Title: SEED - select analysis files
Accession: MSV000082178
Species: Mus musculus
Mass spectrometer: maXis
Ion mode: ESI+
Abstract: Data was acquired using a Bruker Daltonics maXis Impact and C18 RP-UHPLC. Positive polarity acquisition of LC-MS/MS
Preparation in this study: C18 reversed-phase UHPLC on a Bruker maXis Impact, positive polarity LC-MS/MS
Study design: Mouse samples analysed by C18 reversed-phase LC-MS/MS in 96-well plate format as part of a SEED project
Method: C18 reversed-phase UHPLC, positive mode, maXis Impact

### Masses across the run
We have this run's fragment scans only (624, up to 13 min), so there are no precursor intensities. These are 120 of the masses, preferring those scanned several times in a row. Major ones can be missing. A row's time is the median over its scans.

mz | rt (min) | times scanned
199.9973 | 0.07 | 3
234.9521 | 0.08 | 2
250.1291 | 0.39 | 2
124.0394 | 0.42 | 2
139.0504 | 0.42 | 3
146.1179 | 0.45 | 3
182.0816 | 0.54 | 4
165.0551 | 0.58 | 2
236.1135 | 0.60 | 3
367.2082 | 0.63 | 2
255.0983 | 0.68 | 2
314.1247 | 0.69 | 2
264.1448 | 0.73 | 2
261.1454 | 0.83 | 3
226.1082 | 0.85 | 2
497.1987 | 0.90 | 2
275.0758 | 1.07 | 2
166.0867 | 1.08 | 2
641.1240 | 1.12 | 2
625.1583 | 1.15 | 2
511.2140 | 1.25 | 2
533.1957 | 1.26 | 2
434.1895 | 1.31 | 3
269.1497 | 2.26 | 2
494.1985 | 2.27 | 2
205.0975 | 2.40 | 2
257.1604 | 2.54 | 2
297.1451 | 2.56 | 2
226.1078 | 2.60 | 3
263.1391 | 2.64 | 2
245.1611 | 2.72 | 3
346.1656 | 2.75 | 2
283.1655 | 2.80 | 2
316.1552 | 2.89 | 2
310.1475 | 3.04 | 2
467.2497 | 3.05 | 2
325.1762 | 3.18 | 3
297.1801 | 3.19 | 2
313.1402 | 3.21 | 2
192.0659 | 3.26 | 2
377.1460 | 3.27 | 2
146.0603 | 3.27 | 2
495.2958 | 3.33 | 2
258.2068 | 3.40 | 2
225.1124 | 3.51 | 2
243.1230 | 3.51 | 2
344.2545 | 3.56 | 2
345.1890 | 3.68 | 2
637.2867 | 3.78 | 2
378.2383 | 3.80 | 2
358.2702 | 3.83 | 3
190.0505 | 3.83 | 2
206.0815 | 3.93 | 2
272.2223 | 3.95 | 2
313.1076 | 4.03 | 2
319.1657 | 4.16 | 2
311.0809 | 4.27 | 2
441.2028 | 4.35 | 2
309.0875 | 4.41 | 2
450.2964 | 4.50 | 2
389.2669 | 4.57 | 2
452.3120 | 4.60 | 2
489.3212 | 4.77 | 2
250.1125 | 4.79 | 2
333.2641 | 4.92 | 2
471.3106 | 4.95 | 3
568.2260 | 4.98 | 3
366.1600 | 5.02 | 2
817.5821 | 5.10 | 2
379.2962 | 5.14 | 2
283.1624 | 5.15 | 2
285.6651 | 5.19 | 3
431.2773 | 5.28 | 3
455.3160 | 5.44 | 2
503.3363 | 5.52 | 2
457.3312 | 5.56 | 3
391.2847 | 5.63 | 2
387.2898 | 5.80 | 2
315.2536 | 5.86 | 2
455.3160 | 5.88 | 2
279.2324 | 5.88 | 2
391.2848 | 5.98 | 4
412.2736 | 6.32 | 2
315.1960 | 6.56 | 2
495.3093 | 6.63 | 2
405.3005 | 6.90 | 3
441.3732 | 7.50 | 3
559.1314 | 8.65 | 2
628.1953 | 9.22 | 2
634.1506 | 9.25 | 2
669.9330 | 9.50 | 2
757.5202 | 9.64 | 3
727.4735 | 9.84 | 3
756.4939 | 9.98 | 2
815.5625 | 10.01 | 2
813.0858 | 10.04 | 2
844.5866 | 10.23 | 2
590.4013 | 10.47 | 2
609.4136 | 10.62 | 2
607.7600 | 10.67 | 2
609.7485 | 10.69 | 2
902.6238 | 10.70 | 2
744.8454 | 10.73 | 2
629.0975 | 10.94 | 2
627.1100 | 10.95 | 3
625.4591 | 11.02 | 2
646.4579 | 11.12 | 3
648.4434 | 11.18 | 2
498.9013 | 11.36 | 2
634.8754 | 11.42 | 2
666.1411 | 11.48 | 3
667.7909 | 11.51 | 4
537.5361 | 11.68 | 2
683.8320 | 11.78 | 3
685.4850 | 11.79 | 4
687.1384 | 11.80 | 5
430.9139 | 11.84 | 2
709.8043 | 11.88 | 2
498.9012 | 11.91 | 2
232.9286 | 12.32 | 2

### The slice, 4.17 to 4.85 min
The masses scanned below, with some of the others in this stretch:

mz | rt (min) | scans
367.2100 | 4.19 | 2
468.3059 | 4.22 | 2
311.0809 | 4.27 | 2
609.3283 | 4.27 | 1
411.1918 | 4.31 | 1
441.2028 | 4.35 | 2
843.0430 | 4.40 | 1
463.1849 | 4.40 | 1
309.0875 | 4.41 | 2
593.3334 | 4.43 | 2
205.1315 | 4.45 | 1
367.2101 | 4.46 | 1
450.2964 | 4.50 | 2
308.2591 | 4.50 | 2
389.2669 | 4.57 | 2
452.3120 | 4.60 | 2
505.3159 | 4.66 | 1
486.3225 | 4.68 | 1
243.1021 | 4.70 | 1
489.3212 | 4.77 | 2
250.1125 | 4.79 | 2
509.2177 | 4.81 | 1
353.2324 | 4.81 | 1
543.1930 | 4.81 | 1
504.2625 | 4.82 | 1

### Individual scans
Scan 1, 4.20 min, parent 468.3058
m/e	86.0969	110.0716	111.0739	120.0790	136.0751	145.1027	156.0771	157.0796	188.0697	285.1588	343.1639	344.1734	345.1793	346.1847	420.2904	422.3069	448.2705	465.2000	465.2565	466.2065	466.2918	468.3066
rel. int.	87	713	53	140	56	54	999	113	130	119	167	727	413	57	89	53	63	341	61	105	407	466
Ranked ion formulas (unconfirmed): C24H42N3O6+ 0.10. Low-mass fragments fit 156.0771 C6H10N3O2+, 110.0716 C5H8N3+, 86.0969 C5H12N+. Commonly read as 110.0716 (histidine immonium), though other structures fit.

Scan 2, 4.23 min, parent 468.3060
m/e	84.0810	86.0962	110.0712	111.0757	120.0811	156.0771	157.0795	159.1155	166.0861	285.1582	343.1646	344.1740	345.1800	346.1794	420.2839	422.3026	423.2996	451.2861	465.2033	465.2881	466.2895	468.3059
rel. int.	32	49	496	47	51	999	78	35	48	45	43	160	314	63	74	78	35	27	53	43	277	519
Best ion formula, uncertain: C24H42N3O6+. A better scan would help confirm this.
Peak formulas, by exact mass: m/z 86.0962 C5H12N+; m/z 110.0712 C5H8N3+; m/z 120.0811 C8H10N+; m/z 156.0771 C6H10N3O2+; m/z 166.0861 C9H12NO2+; m/z 422.3026 C23H40N3O4+ loss of CH2O2; m/z 468.3059 precursor

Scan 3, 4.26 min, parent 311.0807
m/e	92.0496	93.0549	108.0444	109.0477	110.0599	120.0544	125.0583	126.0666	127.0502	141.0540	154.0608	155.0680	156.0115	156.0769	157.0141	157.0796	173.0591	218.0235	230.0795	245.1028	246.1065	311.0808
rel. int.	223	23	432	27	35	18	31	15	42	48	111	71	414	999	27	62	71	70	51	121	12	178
[M+H]+ of C12H14N4O4S, probably Sulfadimethoxine, COc1cc(NS(=O)(=O)c2ccc(N)cc2)nc(OC)n1. Class: Benzene and substituted derivatives.
Peak formulas, by exact mass: m/z 92.0496 C6H6N+ from *c1ccc(N)cc1; m/z 108.0444 C6H6NO+; m/z 127.0502 C5H7N2O2+; m/z 141.0540 C7H9O3+; m/z 154.0608 C6H8N3O2+ from *Nc1cc(OC)nc(OC)n1; m/z 156.0115 C6H6NO2S+ from *S(=O)(=O)c1ccc(N)cc1; m/z 156.0769 C6H10N3O2+ from *Nc1cc(OC)nc(OC)n1; m/z 218.0235 C6H8N3O4S+ from *S(=O)(=O)Nc1cc(OC)nc(OC)n1; m/z 245.1028 C12H13N4O2+ loss of H2O2S; m/z 311.0808 precursor
Ranked candidates for C12H14N4O4S [M+H]+: Sulfadimethoxine, COc1cc(NS(=O)(=O)c2ccc(N)cc2)nc(OC)n1 0.79; sulphamoprine, COc1cc(OC)nc(NS(=O)(=O)c2ccc(N)cc2)n1 0.09; Sulfadoxine, COc1ncnc(NS(=O)(=O)c2ccc(N)cc2)c1OC 0.05; not listed 0.07

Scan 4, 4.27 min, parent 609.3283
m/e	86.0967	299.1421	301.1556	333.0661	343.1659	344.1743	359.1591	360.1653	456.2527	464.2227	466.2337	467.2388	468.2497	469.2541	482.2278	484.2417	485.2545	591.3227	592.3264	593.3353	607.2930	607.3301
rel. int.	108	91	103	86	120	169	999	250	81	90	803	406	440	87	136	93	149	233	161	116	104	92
Likely formula C33H44N4O7 ([M+H]+, ion C33H45N4O7+). Class: Tetrapyrroles and derivatives.
Peak formulas, by exact mass: m/z 86.0967 C5H12N+; m/z 301.1556 C17H21N2O3+; m/z 343.1659 C19H23N2O4+; m/z 344.1743 C19H24N2O4+•; m/z 359.1591 C19H23N2O5+; m/z 456.2527 C30H34NO3+; m/z 464.2227 C31H30NO3+; m/z 466.2337 C26H32N3O5+; m/z 468.2497 C26H34N3O5+; m/z 482.2278 C26H32N3O6+; m/z 485.2545 C28H37O7+; m/z 592.3264 C33H44N4O6+•

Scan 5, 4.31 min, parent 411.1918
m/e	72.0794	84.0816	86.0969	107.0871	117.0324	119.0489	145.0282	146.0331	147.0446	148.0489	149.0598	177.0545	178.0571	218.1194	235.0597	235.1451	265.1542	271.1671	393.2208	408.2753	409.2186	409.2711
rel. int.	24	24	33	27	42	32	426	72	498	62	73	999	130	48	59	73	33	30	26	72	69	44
[M+H]+ of C23H26N2O5, probably COc1cc(C=CC(=O)NCCCCNC(=O)C=Cc2ccc(O)cc2)ccc1O. Class: Cinnamic acids and derivatives.
Peak formulas, by exact mass: m/z 145.0282 C9H5O2+; m/z 147.0446 C9H7O2+ coumaroyl acylium; m/z 149.0598 C9H9O2+; m/z 177.0545 C10H9O3+ feruloyl acylium; m/z 235.0597 C12H11O5+; m/z 235.1451 C13H19N2O2+ from *NCCCCNC(=O)C=Cc1ccc(O)cc1
Ranked candidates for C23H26N2O5 [M+H]+: COc1cc(C=CC(=O)NCCCCNC(=O)C=Cc2ccc(O)cc2)ccc1O 0.70; Coumaroyl feruloylputrescine, COc1cc(C=CC(=O)N(CCCCN)C(=O)C=Cc2ccc(O)cc2)ccc1O 0.04; not listed 0.26

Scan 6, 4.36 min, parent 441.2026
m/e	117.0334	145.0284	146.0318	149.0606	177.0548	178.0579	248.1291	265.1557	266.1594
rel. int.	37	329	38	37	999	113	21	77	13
[M+H]+, C24H28N2O6, COc1cc(C=CC(=O)NCCCCNC(=O)C=Cc2ccc(O)c(OC)c2)ccc1O, Diferuloyl putrescine [level 2]. Compound class: Benzenoids / Phenols.
Peak formulas, by exact mass: m/z 117.0334 C8H5O+; m/z 145.0284 C9H5O2+; m/z 149.0606 C9H9O2+ from *C=Cc1ccc(O)c(OC)c1; m/z 177.0548 C10H9O3+ feruloyl acylium; m/z 248.1291 C14H18NO3+ from *CCCCNC(=O)C=Cc1ccc(O)c(OC)c1; m/z 265.1557 C14H21N2O3+ from *NCCCCNC(=O)C=Cc1ccc(O)c(OC)c1

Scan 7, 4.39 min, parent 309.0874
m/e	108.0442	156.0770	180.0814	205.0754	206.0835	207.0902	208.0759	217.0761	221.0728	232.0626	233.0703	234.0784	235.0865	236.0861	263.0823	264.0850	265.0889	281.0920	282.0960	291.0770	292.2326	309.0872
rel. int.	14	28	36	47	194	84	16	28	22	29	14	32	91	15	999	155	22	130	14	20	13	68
Ion formula C17H13N2O4+; adduct and structure open. Class: Harmala alkaloids.
Peak formulas, by exact mass: m/z 205.0754 C14H9N2+; m/z 206.0835 C14H10N2+•; m/z 235.0865 C15H11N2O+ loss of C2H2O3; m/z 263.0823 C16H11N2O2+ loss of CH2O2; m/z 281.0920 C16H13N2O3+ loss of CO; m/z 309.0872 precursor

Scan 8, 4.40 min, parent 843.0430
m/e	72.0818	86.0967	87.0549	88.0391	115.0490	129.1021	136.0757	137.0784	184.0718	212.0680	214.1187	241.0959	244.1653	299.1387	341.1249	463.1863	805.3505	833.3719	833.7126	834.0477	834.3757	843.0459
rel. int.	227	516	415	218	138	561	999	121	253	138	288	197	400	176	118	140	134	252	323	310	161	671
Low-mass fragments fit 136.0757 C8H10NO+, 129.1021 C6H13N2O+, 88.0391 C3H6NO2+, 87.0549 C3H7N2O+, 86.0967 C5H12N+. Commonly read as 136.0757 (tyrosine immonium), though other structures fit.

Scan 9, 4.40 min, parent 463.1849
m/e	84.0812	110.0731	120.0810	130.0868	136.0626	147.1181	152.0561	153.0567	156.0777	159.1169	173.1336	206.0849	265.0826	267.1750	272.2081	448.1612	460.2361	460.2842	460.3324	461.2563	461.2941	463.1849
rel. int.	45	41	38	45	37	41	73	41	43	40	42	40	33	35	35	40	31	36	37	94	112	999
Comes out with scan 6, and together they fit one molecule, C24H28N2O6, as [M+H]+ there and [M+Na]+ here. That would make the ion C24H28N2NaO6+.
Peak formulas, by exact mass: m/z 84.0812 C5H10N+; m/z 120.0810 C8H10N+; m/z 130.0868 C6H12NO2+; m/z 136.0626 C7H8N2O+•; m/z 152.0561 C4H10NO5+; m/z 153.0567 C11H7N+•; m/z 156.0777 C9H11NNa+; m/z 159.1169 C12H15+; m/z 206.0849 C14H10N2+•; m/z 267.1750 C19H23O+; m/z 448.1612 C23H25N2NaO6+•; m/z 463.1849 precursor

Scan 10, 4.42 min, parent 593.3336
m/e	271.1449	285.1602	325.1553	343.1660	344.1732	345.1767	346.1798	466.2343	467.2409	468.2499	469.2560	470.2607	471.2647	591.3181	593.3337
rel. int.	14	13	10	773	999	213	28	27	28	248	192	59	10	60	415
Likely formula C33H44N4O6 ([M+H]+, ion C33H45N4O6+). Class: Tetrapyrroles and derivatives.
Peak formulas, by exact mass: m/z 343.1660 C19H23N2O4+; m/z 344.1732 C19H24N2O4+•; m/z 468.2499 C26H34N3O5+; m/z 469.2560 C26H35N3O5+•; m/z 593.3337 precursor
Ranked candidates for C33H44N4O6 [M+H]+: CCC1=C(C)C(=O)NC1CC1=NC(=Cc2[nH]c(CC3NC(=O)C(CC)C3C)c(C)c2CCC(=O)O)C(CCC(=O)O)=C1C (in silico) 0.12; CCC=C(C)C(Cc1[nH]c(C=C2N=C(CC3NC(=O)C(C)=C3CC)C(C)=C2CCC(=O)O)c(CCC(=O)O)c1C)NC=O 0.04; not listed 0.84

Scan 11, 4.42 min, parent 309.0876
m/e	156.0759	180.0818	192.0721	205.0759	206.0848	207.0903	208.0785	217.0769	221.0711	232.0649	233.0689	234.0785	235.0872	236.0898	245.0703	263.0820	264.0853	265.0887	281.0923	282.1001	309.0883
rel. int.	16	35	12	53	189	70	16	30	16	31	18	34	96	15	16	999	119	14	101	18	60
[M+H]+ of C17H12N2O4, probably Flazin, O=C(O)c1cc2c([nH]c3ccccc32)c(-c2ccc(CO)o2)n1. Class: Harmala alkaloids.
Peak formulas, by exact mass: m/z 205.0759 C14H9N2+; m/z 206.0848 C14H10N2+•; m/z 235.0872 C15H11N2O+ loss of C2H2O3; m/z 263.0820 C16H11N2O2+ loss of CH2O2; m/z 281.0923 C16H13N2O3+ loss of CO; m/z 309.0883 precursor
Ranked candidates for C17H12N2O4 [M+H]+: Flazin, O=C(O)c1cc2c([nH]c3ccccc32)c(-c2ccc(CO)o2)n1 0.81; not listed 0.19

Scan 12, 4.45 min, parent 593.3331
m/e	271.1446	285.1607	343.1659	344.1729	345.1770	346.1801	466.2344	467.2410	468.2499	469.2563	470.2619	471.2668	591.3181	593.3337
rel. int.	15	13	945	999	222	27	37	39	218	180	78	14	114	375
Likely formula C33H44N4O6 ([M+H]+, ion C33H45N4O6+). Class: Tetrapyrroles and derivatives.
Peak formulas, by exact mass: m/z 343.1659 C19H23N2O4+; m/z 344.1729 C19H24N2O4+•; m/z 468.2499 C26H34N3O5+; m/z 469.2563 C26H35N3O5+•; m/z 593.3337 precursor
Ranked candidates for C33H44N4O6 [M+H]+: CCC1=C(C)C(=O)NC1CC1=NC(=Cc2[nH]c(CC3NC(=O)C(CC)C3C)c(C)c2CCC(=O)O)C(CCC(=O)O)=C1C (in silico) 0.12; CCC=C(C)C(Cc1[nH]c(C=C2N=C(CC3NC(=O)C(C)=C3CC)C(C)=C2CCC(=O)O)c(CCC(=O)O)c1C)NC=O 0.04; not listed 0.84

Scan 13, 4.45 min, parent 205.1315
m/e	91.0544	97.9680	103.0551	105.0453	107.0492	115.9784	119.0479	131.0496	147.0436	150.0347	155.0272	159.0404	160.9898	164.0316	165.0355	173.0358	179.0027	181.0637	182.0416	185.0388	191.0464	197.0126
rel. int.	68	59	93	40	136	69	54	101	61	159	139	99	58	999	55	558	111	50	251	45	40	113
Best ion formula, uncertain: C10H18N2NaO+. Another ion of the same compound would help confirm this. Much of the strong signal is not assigned to this ion.

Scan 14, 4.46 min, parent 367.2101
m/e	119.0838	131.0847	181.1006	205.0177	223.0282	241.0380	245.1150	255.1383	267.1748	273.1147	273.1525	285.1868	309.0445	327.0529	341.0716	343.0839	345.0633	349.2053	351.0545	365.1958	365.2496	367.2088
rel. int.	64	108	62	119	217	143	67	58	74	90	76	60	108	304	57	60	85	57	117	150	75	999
Unknown.

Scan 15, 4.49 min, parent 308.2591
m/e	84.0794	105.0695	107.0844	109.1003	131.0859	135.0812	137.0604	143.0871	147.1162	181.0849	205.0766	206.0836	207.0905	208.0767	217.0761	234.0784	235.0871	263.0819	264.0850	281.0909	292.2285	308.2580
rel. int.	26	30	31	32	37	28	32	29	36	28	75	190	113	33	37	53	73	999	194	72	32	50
Best ion formula, uncertain: C19H34NO2+. Much of the strong signal is not assigned to this ion.

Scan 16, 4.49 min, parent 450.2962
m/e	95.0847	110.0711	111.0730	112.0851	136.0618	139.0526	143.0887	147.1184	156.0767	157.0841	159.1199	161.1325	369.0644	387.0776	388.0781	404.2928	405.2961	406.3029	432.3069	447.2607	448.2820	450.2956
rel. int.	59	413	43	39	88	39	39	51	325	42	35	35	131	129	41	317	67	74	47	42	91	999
Likely formula C24H39N3O5 ([M+H]+, ion C24H40N3O5+).

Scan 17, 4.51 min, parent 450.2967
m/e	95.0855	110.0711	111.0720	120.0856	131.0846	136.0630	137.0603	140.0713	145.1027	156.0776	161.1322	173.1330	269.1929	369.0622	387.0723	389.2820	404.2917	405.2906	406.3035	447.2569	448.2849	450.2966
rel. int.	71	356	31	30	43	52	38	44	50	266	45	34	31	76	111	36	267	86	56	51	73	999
Likely formula C24H39N3O5 ([M+H]+, ion C24H40N3O5+). Class: Carboxylic acids and derivatives.
Peak formulas, by exact mass: m/z 95.0855 C7H11+; m/z 110.0711 C5H8N3+; m/z 131.0846 C10H11+; m/z 136.0630 C7H8N2O+•; m/z 137.0603 C8H9O2+; m/z 140.0713 C7H10NO2+; m/z 156.0776 C6H10N3O2+; m/z 161.1322 C12H17+; m/z 173.1330 C13H17+; m/z 404.2917 C23H38N3O3+ loss of CH2O2; m/z 450.2966 precursor

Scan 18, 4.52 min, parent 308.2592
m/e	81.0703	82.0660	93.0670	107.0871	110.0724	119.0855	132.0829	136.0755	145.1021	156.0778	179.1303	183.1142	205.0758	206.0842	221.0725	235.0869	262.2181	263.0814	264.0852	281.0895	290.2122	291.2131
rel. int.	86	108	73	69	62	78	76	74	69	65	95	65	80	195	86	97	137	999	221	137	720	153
Neutral losses: C2H6O to 262.2181. Low-mass fragments fit 136.0755 C8H10NO+, 119.0855 C9H11+, 81.0703 C6H9+.

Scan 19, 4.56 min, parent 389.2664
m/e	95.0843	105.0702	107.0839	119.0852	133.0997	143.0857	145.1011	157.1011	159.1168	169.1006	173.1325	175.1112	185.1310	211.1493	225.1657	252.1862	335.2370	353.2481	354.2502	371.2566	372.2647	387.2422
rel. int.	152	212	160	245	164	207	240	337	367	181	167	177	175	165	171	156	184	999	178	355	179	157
Neutral losses: H2O to 371.2566. Low-mass fragments fit 173.1325 C13H17+, 169.1006 C13H13+, 159.1168 C12H15+, 157.1011 C12H13+, 145.1011 C11H13+, 143.0857 C11H11+, 119.0852 C9H11+, 105.0702 C8H9+.

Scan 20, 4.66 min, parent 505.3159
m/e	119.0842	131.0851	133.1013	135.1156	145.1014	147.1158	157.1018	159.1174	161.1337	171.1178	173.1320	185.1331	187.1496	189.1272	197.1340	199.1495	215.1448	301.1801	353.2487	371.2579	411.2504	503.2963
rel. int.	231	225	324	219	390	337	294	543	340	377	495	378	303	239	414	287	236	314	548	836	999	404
Best ion formula, uncertain: C29H45O7+.
Peak formulas, by exact mass: m/z 131.0851 C10H11+; m/z 133.1013 C10H13+; m/z 145.1014 C11H13+; m/z 157.1018 C12H13+; m/z 159.1174 C12H15+; m/z 171.1178 C13H15+; m/z 173.1320 C13H17+; m/z 185.1331 C14H17+; m/z 189.1272 C13H17O+; m/z 301.1801 C19H25O3+; m/z 353.2487 C24H33O2+; m/z 371.2579 C24H35O3+

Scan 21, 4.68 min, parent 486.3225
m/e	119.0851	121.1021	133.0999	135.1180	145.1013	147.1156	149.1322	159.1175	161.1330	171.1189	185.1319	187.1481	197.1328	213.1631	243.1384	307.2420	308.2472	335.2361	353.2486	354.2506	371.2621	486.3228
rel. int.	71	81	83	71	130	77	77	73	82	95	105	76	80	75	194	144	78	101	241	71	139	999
Best ion formula, uncertain: C29H44NO5+.
Peak formulas, by exact mass: m/z 119.0851 C9H11+; m/z 121.1021 C9H13+; m/z 145.1013 C11H13+; m/z 149.1322 C11H17+; m/z 159.1175 C12H15+; m/z 161.1330 C12H17+; m/z 185.1319 C14H17+; m/z 187.1481 C14H19+; m/z 197.1328 C15H17+; m/z 213.1631 C16H21+; m/z 243.1384 C16H19O2+; m/z 307.2420 C23H31+; m/z 335.2361 C24H31O+; m/z 353.2486 C24H33O2+; m/z 371.2621 C27H33N+•; m/z 486.3228 precursor

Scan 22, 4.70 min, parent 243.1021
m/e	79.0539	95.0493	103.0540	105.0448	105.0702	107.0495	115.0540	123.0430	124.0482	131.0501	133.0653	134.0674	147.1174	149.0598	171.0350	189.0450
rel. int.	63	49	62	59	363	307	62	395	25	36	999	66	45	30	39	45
Equol, C15H14O3, [M+H]+, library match (level 2). SMILES Oc1ccc(C2COc3cc(O)ccc3C2)cc1. (Phenylpropanoids and polyketides > Isoflavonoids).
Peak formulas, by exact mass: m/z 79.0539 C6H7+; m/z 95.0493 C6H7O+ from *c1ccc(O)cc1; m/z 103.0540 C8H7+; m/z 105.0702 C8H9+; m/z 107.0495 C7H7O+ hydroxybenzyl; m/z 133.0653 C9H9O+; m/z 149.0598 C9H9O2+ from *C1COc2cc(O)ccc2C1

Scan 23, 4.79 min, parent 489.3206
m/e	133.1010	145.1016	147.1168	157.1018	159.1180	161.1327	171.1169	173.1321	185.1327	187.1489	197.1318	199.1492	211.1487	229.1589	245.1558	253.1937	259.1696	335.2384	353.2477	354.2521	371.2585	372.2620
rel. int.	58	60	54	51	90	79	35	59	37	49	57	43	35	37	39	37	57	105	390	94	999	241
Likely formula C29H44O6 ([M+H]+, ion C29H45O6+). A better scan would help confirm this.
Peak formulas, by exact mass: m/z 133.1010 C10H13+; m/z 145.1016 C11H13+; m/z 147.1168 C11H15+; m/z 157.1018 C12H13+; m/z 161.1327 C12H17+; m/z 173.1321 C13H17+; m/z 187.1489 C14H19+; m/z 197.1318 C15H17+; m/z 199.1492 C15H19+; m/z 259.1696 C17H23O2+; m/z 353.2477 C24H33O2+; m/z 371.2585 C24H35O3+
Ranked candidates for C29H44O6 [M+H]+: CC1(C)CCC2(C(=O)O)CCC3=C(CCC4C3(C)CCC3C4(C)CC(O)C(O)C3(C)C(=O)O)C2C1 0.23; not listed 0.77

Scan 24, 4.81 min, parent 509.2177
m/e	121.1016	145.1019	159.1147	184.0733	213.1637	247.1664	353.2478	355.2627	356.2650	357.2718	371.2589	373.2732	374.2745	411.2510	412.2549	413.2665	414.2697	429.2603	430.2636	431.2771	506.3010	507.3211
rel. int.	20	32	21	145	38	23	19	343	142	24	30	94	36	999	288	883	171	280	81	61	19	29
Best ion formula, uncertain: C24H38NaO8S+. Class: Steroids and steroid derivatives.
Peak formulas, by exact mass: m/z 411.2510 C24H36NaO4+ loss of H2O4S; m/z 413.2665 C24H38NaO4+ loss of O4S; m/z 429.2603 C24H38NaO5+ loss of SO3
Ranked candidates for C24H38O8S [M+Na]+: CC(CCC(=O)O)C1CCC2C3C(OS(=O)(=O)O)CC4CC(=O)CCC4(C)C3CC(O)C12C 0.35; not listed 0.65

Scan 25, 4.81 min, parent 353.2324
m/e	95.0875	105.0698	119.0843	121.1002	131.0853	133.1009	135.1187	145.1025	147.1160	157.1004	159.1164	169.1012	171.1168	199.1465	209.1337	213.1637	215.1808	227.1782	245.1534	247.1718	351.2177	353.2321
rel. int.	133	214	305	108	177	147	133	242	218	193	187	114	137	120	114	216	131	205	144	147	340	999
Ion formula C20H33O5+; adduct and structure open.

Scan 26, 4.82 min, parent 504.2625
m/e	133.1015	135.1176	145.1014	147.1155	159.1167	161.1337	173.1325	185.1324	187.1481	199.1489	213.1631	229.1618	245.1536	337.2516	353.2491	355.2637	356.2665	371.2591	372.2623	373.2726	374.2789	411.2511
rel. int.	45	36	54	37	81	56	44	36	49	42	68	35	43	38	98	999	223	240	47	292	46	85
Best ion formula, uncertain: C24H42NO8S+. A better scan would help confirm this.

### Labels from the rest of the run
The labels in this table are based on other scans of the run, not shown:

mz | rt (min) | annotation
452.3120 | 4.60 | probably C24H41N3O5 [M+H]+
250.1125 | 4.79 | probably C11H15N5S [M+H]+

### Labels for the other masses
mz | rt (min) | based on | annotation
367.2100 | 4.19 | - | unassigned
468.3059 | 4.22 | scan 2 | tentatively C24H42N3O6+
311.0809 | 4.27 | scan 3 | likely Sulfadimethoxine, C12H14N4O4S [M+H]+, often an added standard
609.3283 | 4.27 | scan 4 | probably C33H44N4O7 [M+H]+
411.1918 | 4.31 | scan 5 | likely COc1cc(C=CC(=O)NCCCCNC(=O)C=Cc2ccc(O)cc2)ccc1O, C23H26N2O5 [M+H]+
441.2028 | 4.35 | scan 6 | putatively Diferuloyl putrescine, C24H28N2O6 [M+H]+
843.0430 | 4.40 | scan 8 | unassigned
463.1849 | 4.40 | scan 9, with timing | probably [M+Na]+ of the molecule that gives 441.2028 (putatively Diferuloyl putrescine)
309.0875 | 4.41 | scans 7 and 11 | likely Flazin, C17H12N2O4 [M+H]+
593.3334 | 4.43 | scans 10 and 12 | probably C33H44N4O6 [M+H]+
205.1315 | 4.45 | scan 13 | tentatively C10H18N2NaO+ (the spectrum may be mixed)
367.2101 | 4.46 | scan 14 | unassigned
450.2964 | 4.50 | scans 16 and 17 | probably C24H39N3O5 [M+H]+
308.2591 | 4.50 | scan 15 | tentatively C19H34NO2+ (the spectrum may be mixed)
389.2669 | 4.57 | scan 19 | unassigned
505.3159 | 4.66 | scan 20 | tentatively C29H45O7+
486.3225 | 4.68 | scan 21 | tentatively C29H44NO5+
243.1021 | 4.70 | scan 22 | putatively Equol, C15H14O3 [M+H]+
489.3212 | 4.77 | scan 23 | probably C29H44O6 [M+H]+
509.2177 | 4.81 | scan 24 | tentatively C24H38NaO8S+
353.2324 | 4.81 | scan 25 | probably C20H33O5+
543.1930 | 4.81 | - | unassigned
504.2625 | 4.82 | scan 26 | tentatively C24H42NO8S+

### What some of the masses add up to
- At 4.35 min, 2 masses probably come from one molecule, putatively Diferuloyl putrescine (C24H28N2O6): 441.2028 [M+H]+ and 463.1849 [M+Na]+.